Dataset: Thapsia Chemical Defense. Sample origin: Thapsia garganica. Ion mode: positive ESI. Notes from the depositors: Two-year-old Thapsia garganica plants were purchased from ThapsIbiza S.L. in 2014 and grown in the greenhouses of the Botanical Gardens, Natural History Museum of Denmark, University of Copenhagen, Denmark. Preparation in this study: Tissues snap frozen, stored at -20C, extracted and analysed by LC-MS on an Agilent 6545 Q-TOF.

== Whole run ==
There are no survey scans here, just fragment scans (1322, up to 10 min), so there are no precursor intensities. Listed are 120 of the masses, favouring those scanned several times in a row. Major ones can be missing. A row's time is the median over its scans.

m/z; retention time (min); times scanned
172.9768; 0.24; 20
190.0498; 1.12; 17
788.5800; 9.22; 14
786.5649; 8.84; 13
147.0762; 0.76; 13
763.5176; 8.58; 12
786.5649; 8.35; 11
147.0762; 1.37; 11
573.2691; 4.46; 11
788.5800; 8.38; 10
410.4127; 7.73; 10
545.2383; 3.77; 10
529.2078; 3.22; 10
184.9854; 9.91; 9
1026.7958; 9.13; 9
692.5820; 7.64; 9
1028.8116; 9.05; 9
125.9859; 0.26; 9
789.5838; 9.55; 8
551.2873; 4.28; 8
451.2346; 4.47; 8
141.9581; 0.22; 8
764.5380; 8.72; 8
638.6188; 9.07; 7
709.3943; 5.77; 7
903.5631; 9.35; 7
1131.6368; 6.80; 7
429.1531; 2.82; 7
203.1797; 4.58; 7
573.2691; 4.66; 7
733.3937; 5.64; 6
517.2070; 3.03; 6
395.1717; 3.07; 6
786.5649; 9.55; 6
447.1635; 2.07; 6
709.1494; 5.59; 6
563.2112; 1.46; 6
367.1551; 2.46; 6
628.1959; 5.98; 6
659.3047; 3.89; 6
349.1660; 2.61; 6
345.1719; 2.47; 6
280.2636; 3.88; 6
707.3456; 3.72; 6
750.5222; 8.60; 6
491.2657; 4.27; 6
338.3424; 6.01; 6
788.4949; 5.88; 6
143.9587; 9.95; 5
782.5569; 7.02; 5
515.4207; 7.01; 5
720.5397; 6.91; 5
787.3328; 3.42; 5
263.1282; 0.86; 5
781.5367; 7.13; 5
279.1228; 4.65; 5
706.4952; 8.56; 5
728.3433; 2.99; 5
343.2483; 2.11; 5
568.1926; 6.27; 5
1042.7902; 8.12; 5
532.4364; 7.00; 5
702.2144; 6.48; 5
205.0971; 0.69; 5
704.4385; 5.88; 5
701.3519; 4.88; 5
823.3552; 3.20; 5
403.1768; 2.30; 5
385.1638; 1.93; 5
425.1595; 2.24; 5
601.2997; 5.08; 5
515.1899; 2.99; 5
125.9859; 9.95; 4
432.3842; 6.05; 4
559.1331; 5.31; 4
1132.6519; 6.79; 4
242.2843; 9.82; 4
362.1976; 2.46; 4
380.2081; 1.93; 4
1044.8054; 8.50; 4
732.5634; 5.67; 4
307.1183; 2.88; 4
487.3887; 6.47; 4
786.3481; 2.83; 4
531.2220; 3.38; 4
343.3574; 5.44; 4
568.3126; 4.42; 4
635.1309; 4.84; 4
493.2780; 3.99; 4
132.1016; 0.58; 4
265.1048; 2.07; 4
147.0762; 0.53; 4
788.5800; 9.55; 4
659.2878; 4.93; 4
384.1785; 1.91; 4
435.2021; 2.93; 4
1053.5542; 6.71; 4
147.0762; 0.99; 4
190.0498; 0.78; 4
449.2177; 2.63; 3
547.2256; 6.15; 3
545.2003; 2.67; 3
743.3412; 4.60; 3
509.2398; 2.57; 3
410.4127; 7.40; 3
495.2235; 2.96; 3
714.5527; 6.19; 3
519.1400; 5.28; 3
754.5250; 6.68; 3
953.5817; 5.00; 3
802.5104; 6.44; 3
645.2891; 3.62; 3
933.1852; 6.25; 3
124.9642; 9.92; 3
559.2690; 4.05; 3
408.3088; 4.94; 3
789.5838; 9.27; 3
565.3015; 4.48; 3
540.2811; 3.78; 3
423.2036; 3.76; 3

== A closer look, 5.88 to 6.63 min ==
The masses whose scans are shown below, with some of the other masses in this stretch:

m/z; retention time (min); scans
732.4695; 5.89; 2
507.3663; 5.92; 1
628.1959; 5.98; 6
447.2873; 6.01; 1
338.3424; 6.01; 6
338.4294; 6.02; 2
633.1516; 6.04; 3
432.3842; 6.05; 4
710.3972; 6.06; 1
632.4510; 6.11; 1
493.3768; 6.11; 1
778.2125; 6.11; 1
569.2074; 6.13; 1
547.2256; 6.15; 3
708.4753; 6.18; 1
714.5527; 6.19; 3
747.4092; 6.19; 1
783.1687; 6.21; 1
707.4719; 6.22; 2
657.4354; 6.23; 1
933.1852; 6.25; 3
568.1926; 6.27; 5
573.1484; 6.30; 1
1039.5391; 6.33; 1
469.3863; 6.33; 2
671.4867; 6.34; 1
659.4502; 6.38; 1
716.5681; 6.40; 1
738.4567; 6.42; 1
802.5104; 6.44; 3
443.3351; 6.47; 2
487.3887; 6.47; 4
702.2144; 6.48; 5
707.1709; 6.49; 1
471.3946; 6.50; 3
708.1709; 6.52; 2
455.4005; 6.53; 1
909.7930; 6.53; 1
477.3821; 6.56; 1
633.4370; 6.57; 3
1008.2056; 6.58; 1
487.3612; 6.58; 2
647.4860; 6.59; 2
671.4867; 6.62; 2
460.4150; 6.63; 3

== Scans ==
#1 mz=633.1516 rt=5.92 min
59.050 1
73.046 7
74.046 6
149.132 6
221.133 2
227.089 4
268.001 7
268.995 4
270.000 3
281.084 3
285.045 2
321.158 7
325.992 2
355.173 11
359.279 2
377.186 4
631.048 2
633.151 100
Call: Small ions: 149.132 C11H17+, 59.050 C3H7O+. No confident formula. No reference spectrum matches.

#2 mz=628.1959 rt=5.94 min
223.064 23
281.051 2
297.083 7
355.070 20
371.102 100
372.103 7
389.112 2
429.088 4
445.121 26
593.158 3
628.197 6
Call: Likely siloxane background ion. Estimated probability 0.95.

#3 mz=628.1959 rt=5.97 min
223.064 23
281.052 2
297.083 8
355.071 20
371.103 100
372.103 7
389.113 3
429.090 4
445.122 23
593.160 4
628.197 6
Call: Likely siloxane background ion. Estimated probability 0.95.

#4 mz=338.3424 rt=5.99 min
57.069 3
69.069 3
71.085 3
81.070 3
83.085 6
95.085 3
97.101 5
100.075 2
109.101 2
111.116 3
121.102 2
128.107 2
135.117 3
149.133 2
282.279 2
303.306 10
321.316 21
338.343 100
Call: [M+H]+ of FA 22:1 amide, C22H43NO; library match, given at the level the spectrum supports. Class: fatty acid amide.
Fragment ions: 81.070 = C6H9+; 83.085 = C6H11+; 95.085 = C7H11+; 97.101 = C7H13+; 100.075 = C5H10NO+; 109.101 = C8H13+; 111.116 = C8H15+; 121.102 = C9H13+; 128.107 = C7H14NO+; 135.117 = C10H15+; 149.133 = C11H17+; 282.279 = C18H36NO+; 303.306 = C22H39+; 321.316 = C22H41O+; 338.343 = C22H44NO+ precursor

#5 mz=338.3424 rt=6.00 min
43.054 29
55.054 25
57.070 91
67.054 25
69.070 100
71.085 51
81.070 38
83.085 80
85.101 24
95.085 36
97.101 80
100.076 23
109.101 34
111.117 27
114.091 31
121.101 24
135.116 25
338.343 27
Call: Ion C22H44NO+, likely [M+H]+ of C22H43NO; structure open. Estimated probability 0.93. Class: Fatty Acyls.
Fragment ions: 43.054 = C3H7+; 55.054 = C4H7+; 57.070 = C4H9+; 67.054 = C5H7+; 69.070 = C5H9+; 71.085 = C5H11+; 81.070 = C6H9+; 83.085 = C6H11+; 85.101 = C6H13+; 95.085 = C7H11+; 97.101 = C7H13+; 100.076 = C5H10NO+; 109.101 = C8H13+; 111.117 = C8H15+; 114.091 = C6H12NO+; 121.101 = C9H13+; 135.116 = C10H15+; 338.343 = C22H44NO+ precursor

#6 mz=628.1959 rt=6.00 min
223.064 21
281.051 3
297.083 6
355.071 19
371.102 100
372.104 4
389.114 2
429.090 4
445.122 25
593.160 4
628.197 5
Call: Likely siloxane background ion. Estimated probability 0.95.

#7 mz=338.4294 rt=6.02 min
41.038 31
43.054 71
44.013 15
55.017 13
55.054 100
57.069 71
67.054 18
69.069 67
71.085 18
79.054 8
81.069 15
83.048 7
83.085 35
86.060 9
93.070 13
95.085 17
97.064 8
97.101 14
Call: Small ions: 97.101 C7H13+, 95.085 C7H11+, 93.070 C7H9+, 86.060 C4H8NO+, 83.085 C6H11+, 81.069 C6H9+, 79.054 C6H7+, 71.085 C5H11+, 69.069 C5H9+, 67.054 C5H7+, 57.069 C4H9+, 55.054 C4H7+, 55.017 C3H3O+, 43.054 C3H7+, 41.038 C3H5+. No confident formula. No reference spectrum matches.

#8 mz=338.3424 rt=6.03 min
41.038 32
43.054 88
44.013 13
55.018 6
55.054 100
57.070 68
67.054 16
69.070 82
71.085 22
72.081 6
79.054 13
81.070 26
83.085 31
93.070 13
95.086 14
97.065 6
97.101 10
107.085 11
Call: Level 3: C22H43NO | [M+H]+ | FA 22:1 amide or isomer. Class: fatty acid amide.
Fragment ions: 41.038 = C3H5+; 43.054 = C3H7+; 55.018 = C3H3O+; 55.054 = C4H7+; 57.070 = C4H9+; 67.054 = C5H7+; 69.070 = C5H9+; 71.085 = C5H11+; 72.081 = C4H10N+; 81.070 = C6H9+; 83.085 = C6H11+; 93.070 = C7H9+; 95.086 = C7H11+; 97.065 = C6H9O+; 97.101 = C7H13+; 107.085 = C8H11+

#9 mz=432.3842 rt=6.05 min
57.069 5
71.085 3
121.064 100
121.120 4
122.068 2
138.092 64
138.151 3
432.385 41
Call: C28H49NO2, [M+H]+, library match (level 2). SMILES c1cc(O)ccc1CCNC(=O)CCCCCCCCCCCCCCCCCCC Branching and double-bond position are not determined by this spectrum. Class: Benzenoids > Phenols.
Fragment ions: 57.069 = C4H9+; 71.085 = C5H11+; 121.064 = C8H9O+; 138.092 = C8H12NO+; 432.385 = C28H50NO2+ precursor

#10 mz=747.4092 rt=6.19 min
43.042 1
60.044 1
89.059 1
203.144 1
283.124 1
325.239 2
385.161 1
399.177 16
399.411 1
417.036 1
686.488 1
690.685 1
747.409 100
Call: Small ions: 89.059 C4H9O2+, 60.044 C2H6NO+. No confident formula. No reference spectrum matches.

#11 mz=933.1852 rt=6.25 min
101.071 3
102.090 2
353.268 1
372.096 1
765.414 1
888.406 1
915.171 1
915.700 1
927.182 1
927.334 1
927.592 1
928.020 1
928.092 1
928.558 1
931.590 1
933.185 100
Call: Precursor loses H2O to 915.171. Small ions: 101.071 C4H9N2O+. No confident formula. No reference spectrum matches.

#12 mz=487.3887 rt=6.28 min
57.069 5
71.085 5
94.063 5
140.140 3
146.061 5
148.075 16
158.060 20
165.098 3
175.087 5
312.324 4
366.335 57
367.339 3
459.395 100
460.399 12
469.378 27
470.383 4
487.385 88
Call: Ion C30H51N2O3+, likely [M+H]+ of C30H50N2O3; structure open. Estimated probability 0.85.
Fragment ions: 57.069 = C4H9+; 71.085 = C5H11+; 146.061 = C9H8NO+; 148.075 = C9H10NO+; 158.060 = C10H8NO+; 175.087 = C10H11N2O+; 366.335 = C23H44NO2+; 459.395 = C29H51N2O2+; 469.378 = C30H49N2O2+; 487.385 = C30H51N2O3+ precursor
Possible structures for C30H50N2O3 [M+H]+ (probability): 0.07 CCCCCCCCCCCCCCCCCCCC(=O)NCCc1c[nH]c2ccc(O)c(O)c12 (in silico); 0.04 CCCCCCCCCCCCCCCCCCCC(=O)NCCc1c[nH]c2cc(O)c(O)cc12 (in silico); 0.89 other

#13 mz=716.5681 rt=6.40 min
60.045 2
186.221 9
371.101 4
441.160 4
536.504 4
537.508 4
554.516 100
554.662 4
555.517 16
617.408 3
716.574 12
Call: [M+H-H2O]+ of HexCer 34:0;O4, C40H79NO10. Estimated probability 0.93.
Fragment ions: 186.221 = C12H28N+; 536.504 = C34H66NO3+; 554.516 = C34H68NO4+; 716.574 = C40H78NO9+ precursor

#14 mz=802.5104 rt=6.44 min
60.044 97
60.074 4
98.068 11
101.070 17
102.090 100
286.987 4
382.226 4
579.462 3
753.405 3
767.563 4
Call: Small ions: 101.070 C4H9N2O+, 60.044 C2H6NO+. No confident formula. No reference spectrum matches.

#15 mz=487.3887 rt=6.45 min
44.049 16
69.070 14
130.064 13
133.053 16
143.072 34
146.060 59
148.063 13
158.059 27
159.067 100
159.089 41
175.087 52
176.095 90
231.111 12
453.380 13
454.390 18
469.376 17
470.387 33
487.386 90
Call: Ion C30H51N2O3+, likely [M+H]+ of C30H50N2O3; structure open. Estimated probability 0.75.
Fragment ions: 44.049 = C2H6N+; 69.070 = C5H9+; 130.064 = C9H8N+; 133.053 = C8H7NO+•; 143.072 = C10H9N+•; 146.060 = C9H8NO+; 158.059 = C10H8NO+; 159.067 = C10H9NO+•; 175.087 = C10H11N2O+; 176.095 = C10H12N2O+•; 231.111 = C13H15N2O2+; 469.376 = C30H49N2O2+; 470.387 = C30H50N2O2+•; 487.386 = C30H51N2O3+ precursor

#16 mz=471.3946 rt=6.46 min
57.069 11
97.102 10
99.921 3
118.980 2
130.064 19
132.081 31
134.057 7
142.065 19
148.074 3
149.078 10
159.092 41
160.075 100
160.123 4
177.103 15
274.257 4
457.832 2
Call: [M+H]+ of C30H50N2O2. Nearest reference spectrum N-arachinoyl-5-hydroxytryptamide, CCCCCCCCCCCCCCCCCCCC(=O)NCCc1c[nH]c2ccc(O)cc12; the fit is partial, so an isomer is as likely. Branching and double-bond position are not determined by this spectrum.
Fragment ions: 57.069 = C4H9+; 97.102 = C7H13+; 130.064 = C9H8N+; 132.081 = C9H10N+; 142.065 = C10H8N+; 148.074 = C9H10NO+; 159.092 = C10H11N2+; 160.075 = C10H10NO+; 177.103 = C10H13N2O+

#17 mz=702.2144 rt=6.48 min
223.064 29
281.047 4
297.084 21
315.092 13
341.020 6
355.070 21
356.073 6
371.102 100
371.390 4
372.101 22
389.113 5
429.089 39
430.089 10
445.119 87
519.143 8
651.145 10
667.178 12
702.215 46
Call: Likely siloxane background ion. This scan alone may not settle the call. Estimated probability 0.93.

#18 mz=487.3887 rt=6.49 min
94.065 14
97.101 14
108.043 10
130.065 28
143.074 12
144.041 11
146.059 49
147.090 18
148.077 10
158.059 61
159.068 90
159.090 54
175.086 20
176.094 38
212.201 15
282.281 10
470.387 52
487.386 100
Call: Ion C30H51N2O3+, likely [M+H]+ of C30H50N2O3; structure open. Estimated probability 0.74.
Fragment ions: 94.065 = C6H8N+; 97.101 = C7H13+; 108.043 = C6H6NO+; 130.065 = C9H8N+; 146.059 = C9H8NO+; 147.090 = C9H11N2+; 158.059 = C10H8NO+; 159.068 = C10H9NO+•; 159.090 = C10H11N2+; 175.086 = C10H11N2O+; 176.094 = C10H12N2O+•; 212.201 = C13H26NO+; 470.387 = C30H50N2O2+•; 487.386 = C30H51N2O3+ precursor

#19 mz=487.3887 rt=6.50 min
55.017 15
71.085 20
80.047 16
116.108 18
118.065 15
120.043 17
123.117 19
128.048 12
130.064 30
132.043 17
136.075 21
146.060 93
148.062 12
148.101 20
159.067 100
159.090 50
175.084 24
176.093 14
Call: Tentative composition C30H51N2O3+. This scan alone may not settle the call. Estimated probability 0.79.
Fragment ions: 55.017 = C3H3O+; 71.085 = C5H11+; 118.065 = C8H8N+; 120.043 = C7H6NO+; 123.117 = C9H15+; 130.064 = C9H8N+; 136.075 = C8H10NO+; 146.060 = C9H8NO+; 148.062 = C8H8N2O+•; 159.067 = C10H9NO+•; 159.090 = C10H11N2+; 176.093 = C10H12N2O+•

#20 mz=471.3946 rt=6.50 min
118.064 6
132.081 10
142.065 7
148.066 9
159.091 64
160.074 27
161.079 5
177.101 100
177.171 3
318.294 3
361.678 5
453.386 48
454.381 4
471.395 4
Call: [M+H]+ of C30H50N2O2. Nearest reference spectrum N-arachinoyl-5-hydroxytryptamide, CCCCCCCCCCCCCCCCCCCC(=O)NCCc1c[nH]c2ccc(O)cc12; the fit is partial, so an isomer is as likely. Branching and double-bond position are not determined by this spectrum.
Fragment ions: 118.064 = C8H8N+; 132.081 = C9H10N+; 142.065 = C10H8N+; 159.091 = C10H11N2+; 160.074 = C10H10NO+; 177.101 = C10H13N2O+; 453.386 = C30H49N2O+; 471.395 = C30H51N2O2+ precursor

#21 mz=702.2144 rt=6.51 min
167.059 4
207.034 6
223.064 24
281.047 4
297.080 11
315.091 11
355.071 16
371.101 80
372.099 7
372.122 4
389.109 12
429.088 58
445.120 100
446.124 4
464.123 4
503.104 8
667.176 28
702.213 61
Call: Likely siloxane background ion. This scan alone may not settle the call. Estimated probability 0.93.

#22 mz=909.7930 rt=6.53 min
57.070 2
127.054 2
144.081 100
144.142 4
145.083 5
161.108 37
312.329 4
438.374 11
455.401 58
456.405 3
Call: Likely tryptamine-C20:0, CCCCCCCCCCCCCCCCCCCC(=O)NCCc1c[nH]c2ccccc12 or a close isomer (C30H50N2O, [2M+H]+). Estimated probability 0.73. Class: Indoles and derivatives. This ion alone may not settle the call.
Fragment ions: 144.081 = C10H10N+; 161.108 = C10H13N2+; 438.374 = C30H48NO+; 455.401 = C30H51N2O+

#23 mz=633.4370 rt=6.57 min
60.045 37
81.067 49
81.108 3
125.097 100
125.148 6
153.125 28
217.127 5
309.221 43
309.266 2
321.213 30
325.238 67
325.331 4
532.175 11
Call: Tentative composition C35H62NaO8+. This ion alone may not settle the call. Estimated probability 0.61.
Fragment ions: 153.125 = C8H18NaO+; 309.221 = C22H29O+; 325.238 = C19H33O4+

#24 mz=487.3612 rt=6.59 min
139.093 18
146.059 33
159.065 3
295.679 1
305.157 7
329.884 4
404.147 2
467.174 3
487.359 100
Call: Tentative composition C25H52NaO7+. This scan alone may not settle the call.

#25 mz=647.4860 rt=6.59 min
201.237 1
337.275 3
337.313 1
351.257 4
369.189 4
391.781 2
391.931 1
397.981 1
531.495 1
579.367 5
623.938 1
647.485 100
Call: Tentative composition C37H68NaO7+. This scan alone may not settle the call.

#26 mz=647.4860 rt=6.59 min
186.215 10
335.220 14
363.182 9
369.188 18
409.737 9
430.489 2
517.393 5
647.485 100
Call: Tentative composition C37H68NaO7+. This scan alone may not settle the call.

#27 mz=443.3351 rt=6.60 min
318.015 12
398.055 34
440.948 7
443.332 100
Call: Tentative composition C23H48NaO6+. This scan alone may not settle the call.

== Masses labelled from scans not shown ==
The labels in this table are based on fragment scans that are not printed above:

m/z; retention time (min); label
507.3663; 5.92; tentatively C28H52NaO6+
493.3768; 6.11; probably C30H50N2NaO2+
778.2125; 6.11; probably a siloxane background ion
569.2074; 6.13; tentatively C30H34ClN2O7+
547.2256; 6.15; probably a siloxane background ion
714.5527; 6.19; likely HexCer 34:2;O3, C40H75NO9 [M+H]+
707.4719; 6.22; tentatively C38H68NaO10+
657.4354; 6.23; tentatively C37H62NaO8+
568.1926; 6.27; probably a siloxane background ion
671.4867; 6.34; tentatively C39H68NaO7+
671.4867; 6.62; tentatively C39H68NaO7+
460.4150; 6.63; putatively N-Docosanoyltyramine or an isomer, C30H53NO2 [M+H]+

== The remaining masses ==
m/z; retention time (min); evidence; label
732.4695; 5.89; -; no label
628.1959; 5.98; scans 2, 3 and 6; probably a siloxane background ion
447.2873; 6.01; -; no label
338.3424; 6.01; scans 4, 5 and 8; putatively FA 22:1 amide, C22H43NO [M+H]+, usually a lab contaminant
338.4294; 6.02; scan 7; no label
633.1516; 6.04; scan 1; no label
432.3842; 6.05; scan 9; putatively CCCCCCCCCCCCCCCCCCCC(=O)NCCc1ccc(O)cc1 or an isomer, C28H49NO2 [M+H]+
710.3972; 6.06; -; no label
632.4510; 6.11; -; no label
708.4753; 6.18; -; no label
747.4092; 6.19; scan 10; no label
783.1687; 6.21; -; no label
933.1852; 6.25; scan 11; no label
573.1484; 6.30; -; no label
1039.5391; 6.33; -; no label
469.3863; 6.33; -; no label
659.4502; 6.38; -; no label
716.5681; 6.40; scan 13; HexCer 34:0;O4, C40H79NO10 [M+H-H2O]+
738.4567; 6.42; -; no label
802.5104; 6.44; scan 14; no label
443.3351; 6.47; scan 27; tentatively C23H48NaO6+
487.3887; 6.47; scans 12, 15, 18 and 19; probably C30H50N2O3 [M+H]+
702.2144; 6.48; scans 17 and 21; probably a siloxane background ion
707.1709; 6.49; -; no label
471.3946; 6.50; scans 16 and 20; tentatively N-arachinoyl-5-hydroxytryptamide or an isomer, C30H50N2O2 [M+H]+
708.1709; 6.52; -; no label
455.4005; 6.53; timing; probably [M+H]+ of the molecule that gives 909.7930 (likely tryptamine-C20:0 or an isomer)
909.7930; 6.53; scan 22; likely tryptamine-C20:0 or an isomer, C30H50N2O [2M+H]+
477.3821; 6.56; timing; probably [M+Na]+ of the molecule that gives 909.7930 (likely tryptamine-C20:0 or an isomer)
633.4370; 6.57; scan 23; tentatively C35H62NaO8+
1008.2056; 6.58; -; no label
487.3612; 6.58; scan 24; tentatively C25H52NaO7+
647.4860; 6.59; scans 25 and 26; tentatively C37H68NaO7+

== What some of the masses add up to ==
- At 6.53 min, 3 masses probably come from one molecule, likely tryptamine-C20:0 or an isomer (C30H50N2O): 909.7930 [2M+H]+, 455.4005 [M+H]+ and 477.3821 [M+Na]+.